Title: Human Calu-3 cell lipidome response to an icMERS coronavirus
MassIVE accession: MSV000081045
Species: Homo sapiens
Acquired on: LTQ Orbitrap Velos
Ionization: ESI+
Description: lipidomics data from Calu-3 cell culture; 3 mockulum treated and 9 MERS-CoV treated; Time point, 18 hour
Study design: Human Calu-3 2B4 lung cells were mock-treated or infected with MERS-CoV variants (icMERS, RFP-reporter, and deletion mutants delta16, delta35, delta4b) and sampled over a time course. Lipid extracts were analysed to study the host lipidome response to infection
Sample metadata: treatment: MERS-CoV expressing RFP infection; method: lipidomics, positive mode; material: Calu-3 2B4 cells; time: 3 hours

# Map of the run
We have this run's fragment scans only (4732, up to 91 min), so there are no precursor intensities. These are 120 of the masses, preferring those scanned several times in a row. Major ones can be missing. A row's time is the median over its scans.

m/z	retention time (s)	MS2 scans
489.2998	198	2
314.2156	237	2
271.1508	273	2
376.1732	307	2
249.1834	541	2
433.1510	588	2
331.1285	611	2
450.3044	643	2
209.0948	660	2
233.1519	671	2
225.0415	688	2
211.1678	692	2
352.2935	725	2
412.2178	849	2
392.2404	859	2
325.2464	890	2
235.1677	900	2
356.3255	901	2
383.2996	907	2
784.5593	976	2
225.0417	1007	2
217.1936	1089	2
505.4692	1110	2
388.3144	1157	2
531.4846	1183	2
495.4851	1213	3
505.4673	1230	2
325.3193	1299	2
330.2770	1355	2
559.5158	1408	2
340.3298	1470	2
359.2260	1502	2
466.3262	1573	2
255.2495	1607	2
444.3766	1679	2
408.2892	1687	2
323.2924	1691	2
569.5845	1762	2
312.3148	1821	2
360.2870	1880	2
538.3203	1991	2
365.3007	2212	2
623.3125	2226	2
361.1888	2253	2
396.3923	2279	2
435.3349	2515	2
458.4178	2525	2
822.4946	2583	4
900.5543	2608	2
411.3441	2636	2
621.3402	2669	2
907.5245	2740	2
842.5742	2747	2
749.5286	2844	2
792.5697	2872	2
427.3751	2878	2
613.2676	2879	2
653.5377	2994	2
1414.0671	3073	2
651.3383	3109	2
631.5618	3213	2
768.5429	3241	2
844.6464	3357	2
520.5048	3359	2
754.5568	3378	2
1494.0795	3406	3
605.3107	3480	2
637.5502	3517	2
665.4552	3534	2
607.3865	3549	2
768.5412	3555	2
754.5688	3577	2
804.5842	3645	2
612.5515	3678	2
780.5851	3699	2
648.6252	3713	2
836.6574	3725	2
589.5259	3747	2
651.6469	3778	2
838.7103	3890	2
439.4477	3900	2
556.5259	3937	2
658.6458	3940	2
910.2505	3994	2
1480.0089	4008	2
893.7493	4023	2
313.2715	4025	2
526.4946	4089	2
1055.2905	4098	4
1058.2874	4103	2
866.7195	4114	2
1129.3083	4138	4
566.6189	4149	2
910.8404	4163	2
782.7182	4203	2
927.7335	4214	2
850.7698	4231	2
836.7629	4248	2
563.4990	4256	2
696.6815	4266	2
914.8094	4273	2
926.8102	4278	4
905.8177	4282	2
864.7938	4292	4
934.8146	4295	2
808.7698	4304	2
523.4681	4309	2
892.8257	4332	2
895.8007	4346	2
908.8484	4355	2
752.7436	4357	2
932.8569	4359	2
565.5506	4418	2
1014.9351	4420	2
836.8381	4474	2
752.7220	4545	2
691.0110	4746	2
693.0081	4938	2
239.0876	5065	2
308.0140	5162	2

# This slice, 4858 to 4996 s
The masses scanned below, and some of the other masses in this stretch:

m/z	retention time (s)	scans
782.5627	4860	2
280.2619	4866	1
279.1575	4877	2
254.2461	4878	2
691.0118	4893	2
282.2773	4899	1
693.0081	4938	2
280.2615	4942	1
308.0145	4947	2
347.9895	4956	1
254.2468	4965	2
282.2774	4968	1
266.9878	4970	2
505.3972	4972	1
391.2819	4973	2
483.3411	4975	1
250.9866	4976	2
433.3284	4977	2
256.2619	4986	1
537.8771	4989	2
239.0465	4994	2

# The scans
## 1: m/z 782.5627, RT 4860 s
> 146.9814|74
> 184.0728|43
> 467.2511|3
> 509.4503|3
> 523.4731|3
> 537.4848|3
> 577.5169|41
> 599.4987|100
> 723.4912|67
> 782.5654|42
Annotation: [M+Na]+ of PC 34:1, C42H82NO8P.
Assigned peaks:
m/z 146.9814 C2H5NaO4P+
m/z 599.4987 C37H68NaO4+
m/z 723.4912 C39H73NaO8P+ (loss of C3H9N)
m/z 782.5654 C42H82NNaO8P+ (precursor)

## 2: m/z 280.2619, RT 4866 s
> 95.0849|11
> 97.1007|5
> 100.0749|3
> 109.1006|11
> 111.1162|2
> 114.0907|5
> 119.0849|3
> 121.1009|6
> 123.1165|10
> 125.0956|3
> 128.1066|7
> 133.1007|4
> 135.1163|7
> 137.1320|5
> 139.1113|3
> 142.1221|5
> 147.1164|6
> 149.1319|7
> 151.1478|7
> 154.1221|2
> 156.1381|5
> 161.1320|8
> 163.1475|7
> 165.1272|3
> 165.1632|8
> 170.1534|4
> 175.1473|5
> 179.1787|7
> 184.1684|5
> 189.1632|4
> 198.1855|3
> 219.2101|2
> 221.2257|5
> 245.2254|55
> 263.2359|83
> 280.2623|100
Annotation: The ion is C18H34NO+. Likely class: Fatty Acyls.
Assigned peaks:
m/z 95.0849 C7H11+
m/z 97.1007 C7H13+
m/z 109.1006 C8H13+
m/z 114.0907 C6H12NO+
m/z 121.1009 C9H13+
m/z 123.1165 C9H15+
m/z 128.1066 C7H14NO+
m/z 133.1007 C10H13+
m/z 135.1163 C10H15+
m/z 137.1320 C10H17+
m/z 142.1221 C8H16NO+
m/z 147.1164 C11H15+
m/z 149.1319 C11H17+
m/z 151.1478 C11H19+
m/z 156.1381 C9H18NO+
m/z 163.1475 C12H19+
m/z 165.1632 C12H21+
m/z 170.1534 C10H20NO+
m/z 179.1787 C13H23+
m/z 184.1684 C11H22NO+ (loss of C7H12)
m/z 221.2257 C16H29+ (loss of C2H5NO)
m/z 245.2254 C18H29+ (loss of H2O + NH3)
m/z 263.2359 C18H31O+ (loss of NH3)
m/z 280.2623 C18H34NO+ (precursor)

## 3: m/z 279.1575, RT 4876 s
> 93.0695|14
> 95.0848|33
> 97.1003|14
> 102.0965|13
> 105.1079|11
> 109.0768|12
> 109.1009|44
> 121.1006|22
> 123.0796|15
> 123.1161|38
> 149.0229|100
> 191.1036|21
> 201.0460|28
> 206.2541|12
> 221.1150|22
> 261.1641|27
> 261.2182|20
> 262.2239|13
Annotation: C16H23O4+; most likely C16H22O4 as [M+H]+. No structure assigned. Likely class: Benzene and substituted derivatives.
Assigned peaks:
m/z 93.0695 C7H9+
m/z 95.0848 C7H11+
m/z 97.1003 C7H13+
m/z 109.1009 C8H13+
m/z 121.1006 C9H13+
m/z 123.0796 C8H11O+
m/z 123.1161 C9H15+
m/z 149.0229 C8H5O3+

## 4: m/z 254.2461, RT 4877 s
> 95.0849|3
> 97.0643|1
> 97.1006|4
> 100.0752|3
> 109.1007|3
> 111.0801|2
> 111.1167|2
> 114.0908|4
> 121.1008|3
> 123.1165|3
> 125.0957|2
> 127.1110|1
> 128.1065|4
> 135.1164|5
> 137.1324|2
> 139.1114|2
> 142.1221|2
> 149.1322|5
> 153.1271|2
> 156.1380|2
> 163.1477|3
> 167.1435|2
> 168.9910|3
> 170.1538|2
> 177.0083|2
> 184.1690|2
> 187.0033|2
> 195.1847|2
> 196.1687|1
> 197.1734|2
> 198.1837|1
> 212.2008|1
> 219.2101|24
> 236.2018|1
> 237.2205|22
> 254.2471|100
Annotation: The ion is C16H32NO+. Likely class: Fatty Acyls.
Assigned peaks:
m/z 95.0849 C7H11+
m/z 97.0643 C6H9O+
m/z 97.1006 C7H13+
m/z 100.0752 C5H10NO+
m/z 109.1007 C8H13+
m/z 111.0801 C7H11O+
m/z 111.1167 C8H15+
m/z 114.0908 C6H12NO+
m/z 121.1008 C9H13+
m/z 123.1165 C9H15+
m/z 125.0957 C8H13O+
m/z 128.1065 C7H14NO+
m/z 135.1164 C10H15+
m/z 137.1324 C10H17+
m/z 139.1114 C9H15O+
m/z 142.1221 C8H16NO+
m/z 153.1271 C10H17O+
m/z 156.1380 C9H18NO+ (loss of C7H14)
m/z 167.1435 C11H19O+ (loss of C5H13N)
m/z 170.1538 C10H20NO+ (loss of C6H12)
m/z 184.1690 C11H22NO+ (loss of C5H10)
m/z 196.1687 C12H22NO+ (loss of C4H10)
m/z 198.1837 C12H24NO+ (loss of C4H8)
m/z 219.2101 C16H27+ (loss of H2O + NH3)
m/z 237.2205 C16H29O+ (loss of NH3)
m/z 254.2471 C16H32NO+ (precursor)

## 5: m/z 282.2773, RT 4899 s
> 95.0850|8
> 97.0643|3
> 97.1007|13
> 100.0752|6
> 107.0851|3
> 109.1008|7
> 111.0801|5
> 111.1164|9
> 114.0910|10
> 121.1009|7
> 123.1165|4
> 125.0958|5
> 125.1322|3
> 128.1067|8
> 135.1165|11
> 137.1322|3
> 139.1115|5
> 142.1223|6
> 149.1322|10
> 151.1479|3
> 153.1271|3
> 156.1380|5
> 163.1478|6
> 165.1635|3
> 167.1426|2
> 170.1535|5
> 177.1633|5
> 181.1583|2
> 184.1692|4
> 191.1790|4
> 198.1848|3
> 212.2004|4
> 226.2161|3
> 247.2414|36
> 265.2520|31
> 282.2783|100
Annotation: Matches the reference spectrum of FA 18:1 amide: C18H35NO, ion [M+H]+. (fatty acid amide).
Assigned peaks:
m/z 95.0850 C7H11+
m/z 97.0643 C6H9O+
m/z 97.1007 C7H13+
m/z 100.0752 C5H10NO+
m/z 107.0851 C8H11+
m/z 109.1008 C8H13+
m/z 111.0801 C7H11O+
m/z 111.1164 C8H15+
m/z 114.0910 C6H12NO+
m/z 121.1009 C9H13+
m/z 123.1165 C9H15+
m/z 125.0958 C8H13O+
m/z 125.1322 C9H17+
m/z 128.1067 C7H14NO+
m/z 135.1165 C10H15+
m/z 137.1322 C10H17+
m/z 139.1115 C9H15O+
m/z 142.1223 C8H16NO+
m/z 149.1322 C11H17+
m/z 151.1479 C11H19+
m/z 153.1271 C10H17O+
m/z 156.1380 C9H18NO+
m/z 165.1635 C12H21+
m/z 167.1426 C11H19O+
m/z 170.1535 C10H20NO+
m/z 181.1583 C12H21O+
m/z 184.1692 C11H22NO+ (loss of C7H14)
m/z 198.1848 C12H24NO+ (loss of C6H12)
m/z 212.2004 C13H26NO+ (loss of C5H10)
m/z 226.2161 C14H28NO+ (loss of C4H8)
m/z 247.2414 C18H31+ (loss of H2O + NH3)
m/z 265.2520 C18H33O+ (loss of NH3)
m/z 282.2783 C18H36NO+ (precursor)

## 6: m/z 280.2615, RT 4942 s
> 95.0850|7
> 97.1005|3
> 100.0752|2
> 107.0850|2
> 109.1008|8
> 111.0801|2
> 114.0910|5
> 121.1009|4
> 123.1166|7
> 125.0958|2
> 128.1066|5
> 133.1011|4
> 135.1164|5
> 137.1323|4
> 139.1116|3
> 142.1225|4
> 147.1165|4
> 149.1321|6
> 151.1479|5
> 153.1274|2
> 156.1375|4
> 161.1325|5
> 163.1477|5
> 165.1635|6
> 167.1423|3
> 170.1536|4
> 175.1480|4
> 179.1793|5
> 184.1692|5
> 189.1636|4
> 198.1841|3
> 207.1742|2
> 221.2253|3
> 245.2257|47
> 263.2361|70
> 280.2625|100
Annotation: The ion is C18H34NO+. Likely class: Fatty Acyls.
Assigned peaks:
m/z 95.0850 C7H11+
m/z 97.1005 C7H13+
m/z 109.1008 C8H13+
m/z 114.0910 C6H12NO+
m/z 121.1009 C9H13+
m/z 123.1166 C9H15+
m/z 128.1066 C7H14NO+
m/z 133.1011 C10H13+
m/z 135.1164 C10H15+
m/z 137.1323 C10H17+
m/z 142.1225 C8H16NO+
m/z 147.1165 C11H15+
m/z 149.1321 C11H17+
m/z 151.1479 C11H19+
m/z 156.1375 C9H18NO+
m/z 163.1477 C12H19+
m/z 165.1635 C12H21+
m/z 170.1536 C10H20NO+
m/z 179.1793 C13H23+
m/z 184.1692 C11H22NO+ (loss of C7H12)
m/z 198.1841 C12H24NO+ (loss of C6H10)
m/z 221.2253 C16H29+ (loss of C2H5NO)
m/z 245.2257 C18H29+ (loss of H2O + NH3)
m/z 263.2361 C18H31O+ (loss of NH3)
m/z 280.2625 C18H34NO+ (precursor)

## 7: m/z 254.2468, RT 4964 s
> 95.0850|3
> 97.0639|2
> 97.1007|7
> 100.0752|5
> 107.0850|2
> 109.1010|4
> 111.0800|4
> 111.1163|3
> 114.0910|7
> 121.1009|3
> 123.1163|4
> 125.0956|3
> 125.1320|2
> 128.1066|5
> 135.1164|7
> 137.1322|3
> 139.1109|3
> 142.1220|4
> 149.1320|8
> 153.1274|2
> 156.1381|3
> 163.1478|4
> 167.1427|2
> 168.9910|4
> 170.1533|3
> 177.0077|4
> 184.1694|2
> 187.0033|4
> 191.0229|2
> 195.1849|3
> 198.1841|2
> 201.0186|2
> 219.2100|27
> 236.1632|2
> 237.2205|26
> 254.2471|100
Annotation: C16H32NO+; most likely C16H31NO as [M+H]+. No structure assigned. Likely class: Fatty Acyls.
Assigned peaks:
m/z 95.0850 C7H11+
m/z 97.0639 C6H9O+
m/z 97.1007 C7H13+
m/z 100.0752 C5H10NO+
m/z 107.0850 C8H11+
m/z 109.1010 C8H13+
m/z 111.0800 C7H11O+
m/z 111.1163 C8H15+
m/z 114.0910 C6H12NO+
m/z 121.1009 C9H13+
m/z 123.1163 C9H15+
m/z 125.0956 C8H13O+
m/z 125.1320 C9H17+
m/z 128.1066 C7H14NO+
m/z 135.1164 C10H15+
m/z 137.1322 C10H17+
m/z 139.1109 C9H15O+
m/z 142.1220 C8H16NO+
m/z 153.1274 C10H17O+
m/z 156.1381 C9H18NO+ (loss of C7H14)
m/z 167.1427 C11H19O+ (loss of C5H13N)
m/z 170.1533 C10H20NO+ (loss of C6H12)
m/z 184.1694 C11H22NO+ (loss of C5H10)
m/z 198.1841 C12H24NO+ (loss of C4H8)
m/z 219.2100 C16H27+ (loss of H2O + NH3)
m/z 237.2205 C16H29O+ (loss of NH3)
m/z 254.2471 C16H32NO+ (precursor)

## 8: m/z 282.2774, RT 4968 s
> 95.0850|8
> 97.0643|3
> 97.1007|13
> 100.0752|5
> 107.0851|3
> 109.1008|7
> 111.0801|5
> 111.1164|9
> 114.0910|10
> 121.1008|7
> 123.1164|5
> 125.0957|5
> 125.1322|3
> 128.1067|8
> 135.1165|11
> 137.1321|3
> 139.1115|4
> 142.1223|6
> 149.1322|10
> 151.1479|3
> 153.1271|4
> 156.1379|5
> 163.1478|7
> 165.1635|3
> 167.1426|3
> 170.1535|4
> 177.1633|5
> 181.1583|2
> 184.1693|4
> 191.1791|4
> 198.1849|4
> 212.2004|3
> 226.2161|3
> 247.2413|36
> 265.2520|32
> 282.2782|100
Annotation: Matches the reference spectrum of FA 18:1 amide: C18H35NO, ion [M+H]+. Compound class: fatty acid amide.
Assigned peaks:
m/z 95.0850 C7H11+
m/z 97.0643 C6H9O+
m/z 97.1007 C7H13+
m/z 100.0752 C5H10NO+
m/z 107.0851 C8H11+
m/z 109.1008 C8H13+
m/z 111.0801 C7H11O+
m/z 111.1164 C8H15+
m/z 114.0910 C6H12NO+
m/z 121.1008 C9H13+
m/z 123.1164 C9H15+
m/z 125.0957 C8H13O+
m/z 125.1322 C9H17+
m/z 128.1067 C7H14NO+
m/z 135.1165 C10H15+
m/z 137.1321 C10H17+
m/z 139.1115 C9H15O+
m/z 142.1223 C8H16NO+
m/z 149.1322 C11H17+
m/z 151.1479 C11H19+
m/z 153.1271 C10H17O+
m/z 156.1379 C9H18NO+
m/z 165.1635 C12H21+
m/z 167.1426 C11H19O+
m/z 170.1535 C10H20NO+
m/z 181.1583 C12H21O+
m/z 184.1693 C11H22NO+ (loss of C7H14)
m/z 198.1849 C12H24NO+ (loss of C6H12)
m/z 212.2004 C13H26NO+ (loss of C5H10)
m/z 226.2161 C14H28NO+ (loss of C4H8)
m/z 247.2413 C18H31+ (loss of H2O + NH3)
m/z 265.2520 C18H33O+ (loss of NH3)
m/z 282.2782 C18H36NO+ (precursor)

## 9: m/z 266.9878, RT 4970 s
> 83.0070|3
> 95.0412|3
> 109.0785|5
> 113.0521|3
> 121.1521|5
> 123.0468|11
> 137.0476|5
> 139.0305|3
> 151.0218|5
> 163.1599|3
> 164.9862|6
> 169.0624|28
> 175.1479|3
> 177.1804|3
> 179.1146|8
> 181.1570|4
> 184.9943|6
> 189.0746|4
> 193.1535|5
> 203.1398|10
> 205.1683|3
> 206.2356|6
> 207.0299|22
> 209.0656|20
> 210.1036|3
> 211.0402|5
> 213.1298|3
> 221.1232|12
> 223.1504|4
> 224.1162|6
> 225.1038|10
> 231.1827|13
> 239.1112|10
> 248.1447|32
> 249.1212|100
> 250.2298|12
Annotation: Likely inorganic or metal-containing ion. A better scan would help confirm this.

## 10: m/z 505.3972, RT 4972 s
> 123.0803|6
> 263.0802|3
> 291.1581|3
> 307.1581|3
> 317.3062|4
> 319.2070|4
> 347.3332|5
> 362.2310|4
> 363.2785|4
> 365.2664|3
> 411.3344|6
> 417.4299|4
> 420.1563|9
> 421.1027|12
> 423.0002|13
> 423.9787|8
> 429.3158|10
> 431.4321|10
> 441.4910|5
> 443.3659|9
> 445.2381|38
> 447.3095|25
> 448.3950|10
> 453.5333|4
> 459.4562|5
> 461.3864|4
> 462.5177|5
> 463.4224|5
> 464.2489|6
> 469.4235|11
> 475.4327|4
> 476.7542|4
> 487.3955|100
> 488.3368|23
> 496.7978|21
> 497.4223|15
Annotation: Precursor loses HCl to 469.4235. By mass alone: 123.0803 C8H11O+.

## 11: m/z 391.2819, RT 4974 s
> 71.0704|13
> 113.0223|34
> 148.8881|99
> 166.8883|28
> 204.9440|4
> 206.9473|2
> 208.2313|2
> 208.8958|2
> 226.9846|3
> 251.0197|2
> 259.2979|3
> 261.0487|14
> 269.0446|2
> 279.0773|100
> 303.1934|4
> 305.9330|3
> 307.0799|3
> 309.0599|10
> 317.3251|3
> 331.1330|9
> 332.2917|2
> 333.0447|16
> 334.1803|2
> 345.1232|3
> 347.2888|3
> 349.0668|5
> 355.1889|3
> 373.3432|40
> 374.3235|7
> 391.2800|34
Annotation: Best ion formula, uncertain: C24H39O4+. Much of the strong signal is not assigned to this ion.

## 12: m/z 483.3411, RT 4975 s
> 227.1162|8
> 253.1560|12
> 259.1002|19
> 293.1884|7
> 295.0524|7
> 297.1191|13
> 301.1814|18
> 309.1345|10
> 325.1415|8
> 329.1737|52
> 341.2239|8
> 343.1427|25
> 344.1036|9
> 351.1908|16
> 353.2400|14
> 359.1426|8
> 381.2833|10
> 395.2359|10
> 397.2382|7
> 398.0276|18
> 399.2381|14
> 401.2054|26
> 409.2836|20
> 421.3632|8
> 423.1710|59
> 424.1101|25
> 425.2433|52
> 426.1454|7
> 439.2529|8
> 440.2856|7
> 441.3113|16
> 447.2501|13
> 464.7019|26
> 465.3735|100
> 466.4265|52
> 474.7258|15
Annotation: Best ion formula, uncertain: C29H48NaO4+. A better scan would help confirm this.

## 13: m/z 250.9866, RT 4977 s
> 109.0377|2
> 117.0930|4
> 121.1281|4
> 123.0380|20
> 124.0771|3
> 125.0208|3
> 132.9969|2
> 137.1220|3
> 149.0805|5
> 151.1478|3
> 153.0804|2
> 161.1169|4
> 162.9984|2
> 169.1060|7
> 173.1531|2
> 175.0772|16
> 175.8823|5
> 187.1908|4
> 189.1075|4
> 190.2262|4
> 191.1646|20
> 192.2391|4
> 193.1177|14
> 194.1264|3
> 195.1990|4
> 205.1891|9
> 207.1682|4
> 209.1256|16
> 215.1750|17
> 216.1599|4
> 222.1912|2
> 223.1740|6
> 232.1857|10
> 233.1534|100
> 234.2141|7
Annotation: Likely inorganic or metal-containing ion. A better scan would help confirm this.

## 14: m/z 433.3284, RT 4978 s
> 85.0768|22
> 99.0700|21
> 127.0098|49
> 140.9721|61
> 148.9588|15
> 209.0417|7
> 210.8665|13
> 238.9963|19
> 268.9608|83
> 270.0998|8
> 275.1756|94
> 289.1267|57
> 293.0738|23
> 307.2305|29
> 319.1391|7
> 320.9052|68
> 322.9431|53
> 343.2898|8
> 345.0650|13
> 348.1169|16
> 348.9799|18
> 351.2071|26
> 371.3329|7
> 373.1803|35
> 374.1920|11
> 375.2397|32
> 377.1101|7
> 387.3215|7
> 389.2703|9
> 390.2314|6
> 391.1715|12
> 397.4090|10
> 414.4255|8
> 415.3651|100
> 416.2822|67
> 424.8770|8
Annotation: Best ion formula, uncertain: C27H45O4+. Much of the strong signal is not assigned to this ion.

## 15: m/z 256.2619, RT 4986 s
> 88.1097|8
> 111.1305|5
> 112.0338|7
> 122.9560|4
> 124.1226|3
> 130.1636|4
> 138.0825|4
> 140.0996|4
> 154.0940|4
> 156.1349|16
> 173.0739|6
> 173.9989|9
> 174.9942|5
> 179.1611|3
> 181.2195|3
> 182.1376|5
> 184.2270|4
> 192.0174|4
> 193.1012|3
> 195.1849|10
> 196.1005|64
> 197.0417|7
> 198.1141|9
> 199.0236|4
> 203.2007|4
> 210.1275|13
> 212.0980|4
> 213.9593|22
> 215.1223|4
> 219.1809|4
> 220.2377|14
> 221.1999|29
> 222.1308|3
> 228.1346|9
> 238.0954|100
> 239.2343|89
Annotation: Best ion formula, uncertain: C16H34NO+. Much of the strong signal is not assigned to this ion.

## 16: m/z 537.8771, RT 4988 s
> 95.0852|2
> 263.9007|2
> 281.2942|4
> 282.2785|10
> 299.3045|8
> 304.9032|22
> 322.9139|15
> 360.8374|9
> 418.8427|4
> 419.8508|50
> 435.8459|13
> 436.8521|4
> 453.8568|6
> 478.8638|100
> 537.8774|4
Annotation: Likely inorganic or metal-containing ion.

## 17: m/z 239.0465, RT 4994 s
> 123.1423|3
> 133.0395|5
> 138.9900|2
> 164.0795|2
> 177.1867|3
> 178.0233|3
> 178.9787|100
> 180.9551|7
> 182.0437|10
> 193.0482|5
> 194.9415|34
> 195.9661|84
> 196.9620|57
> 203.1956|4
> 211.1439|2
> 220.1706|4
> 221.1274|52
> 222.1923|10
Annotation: Likely inorganic or metal-containing ion.

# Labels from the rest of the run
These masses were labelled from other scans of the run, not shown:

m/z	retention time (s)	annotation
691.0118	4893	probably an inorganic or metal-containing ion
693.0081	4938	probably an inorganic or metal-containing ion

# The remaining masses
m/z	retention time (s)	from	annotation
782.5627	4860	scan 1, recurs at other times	PC 34:1, C42H82NO8P [M+Na]+ (perhaps background, or a peak's tail)
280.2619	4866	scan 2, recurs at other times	C18H34NO+ (perhaps background, or a peak's tail)
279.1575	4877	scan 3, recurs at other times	probably C16H22O4 [M+H]+ (perhaps background, or a peak's tail)
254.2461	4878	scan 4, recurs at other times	C16H32NO+ (perhaps background, or a peak's tail)
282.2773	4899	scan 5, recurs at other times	putatively FA 18:1 amide, C18H35NO [M+H]+, usually a lab contaminant (perhaps background, or a peak's tail)
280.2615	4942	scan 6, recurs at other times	C18H34NO+ (perhaps background, or a peak's tail)
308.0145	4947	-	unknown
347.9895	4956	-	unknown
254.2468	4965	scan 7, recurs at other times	probably C16H31NO [M+H]+ (perhaps background, or a peak's tail)
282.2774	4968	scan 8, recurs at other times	putatively FA 18:1 amide, C18H35NO [M+H]+, usually a lab contaminant (perhaps background, or a peak's tail)
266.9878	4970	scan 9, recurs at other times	probably an inorganic or metal-containing ion (perhaps background, or a peak's tail)
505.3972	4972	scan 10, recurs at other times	unknown (perhaps background, or a peak's tail)
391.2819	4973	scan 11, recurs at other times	tentatively C24H39O4+ (the spectrum may be mixed) (perhaps background, or a peak's tail)
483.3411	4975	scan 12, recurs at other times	tentatively C29H48NaO4+ (perhaps background, or a peak's tail)
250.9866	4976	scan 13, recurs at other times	probably an inorganic or metal-containing ion (perhaps background, or a peak's tail)
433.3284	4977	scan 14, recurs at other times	tentatively C27H45O4+ (the spectrum may be mixed) (perhaps background, or a peak's tail)
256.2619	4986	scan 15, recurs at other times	tentatively C16H34NO+ (the spectrum may be mixed) (perhaps background, or a peak's tail)
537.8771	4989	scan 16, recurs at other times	probably an inorganic or metal-containing ion (perhaps background, or a peak's tail)
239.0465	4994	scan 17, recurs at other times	probably an inorganic or metal-containing ion (perhaps background, or a peak's tail)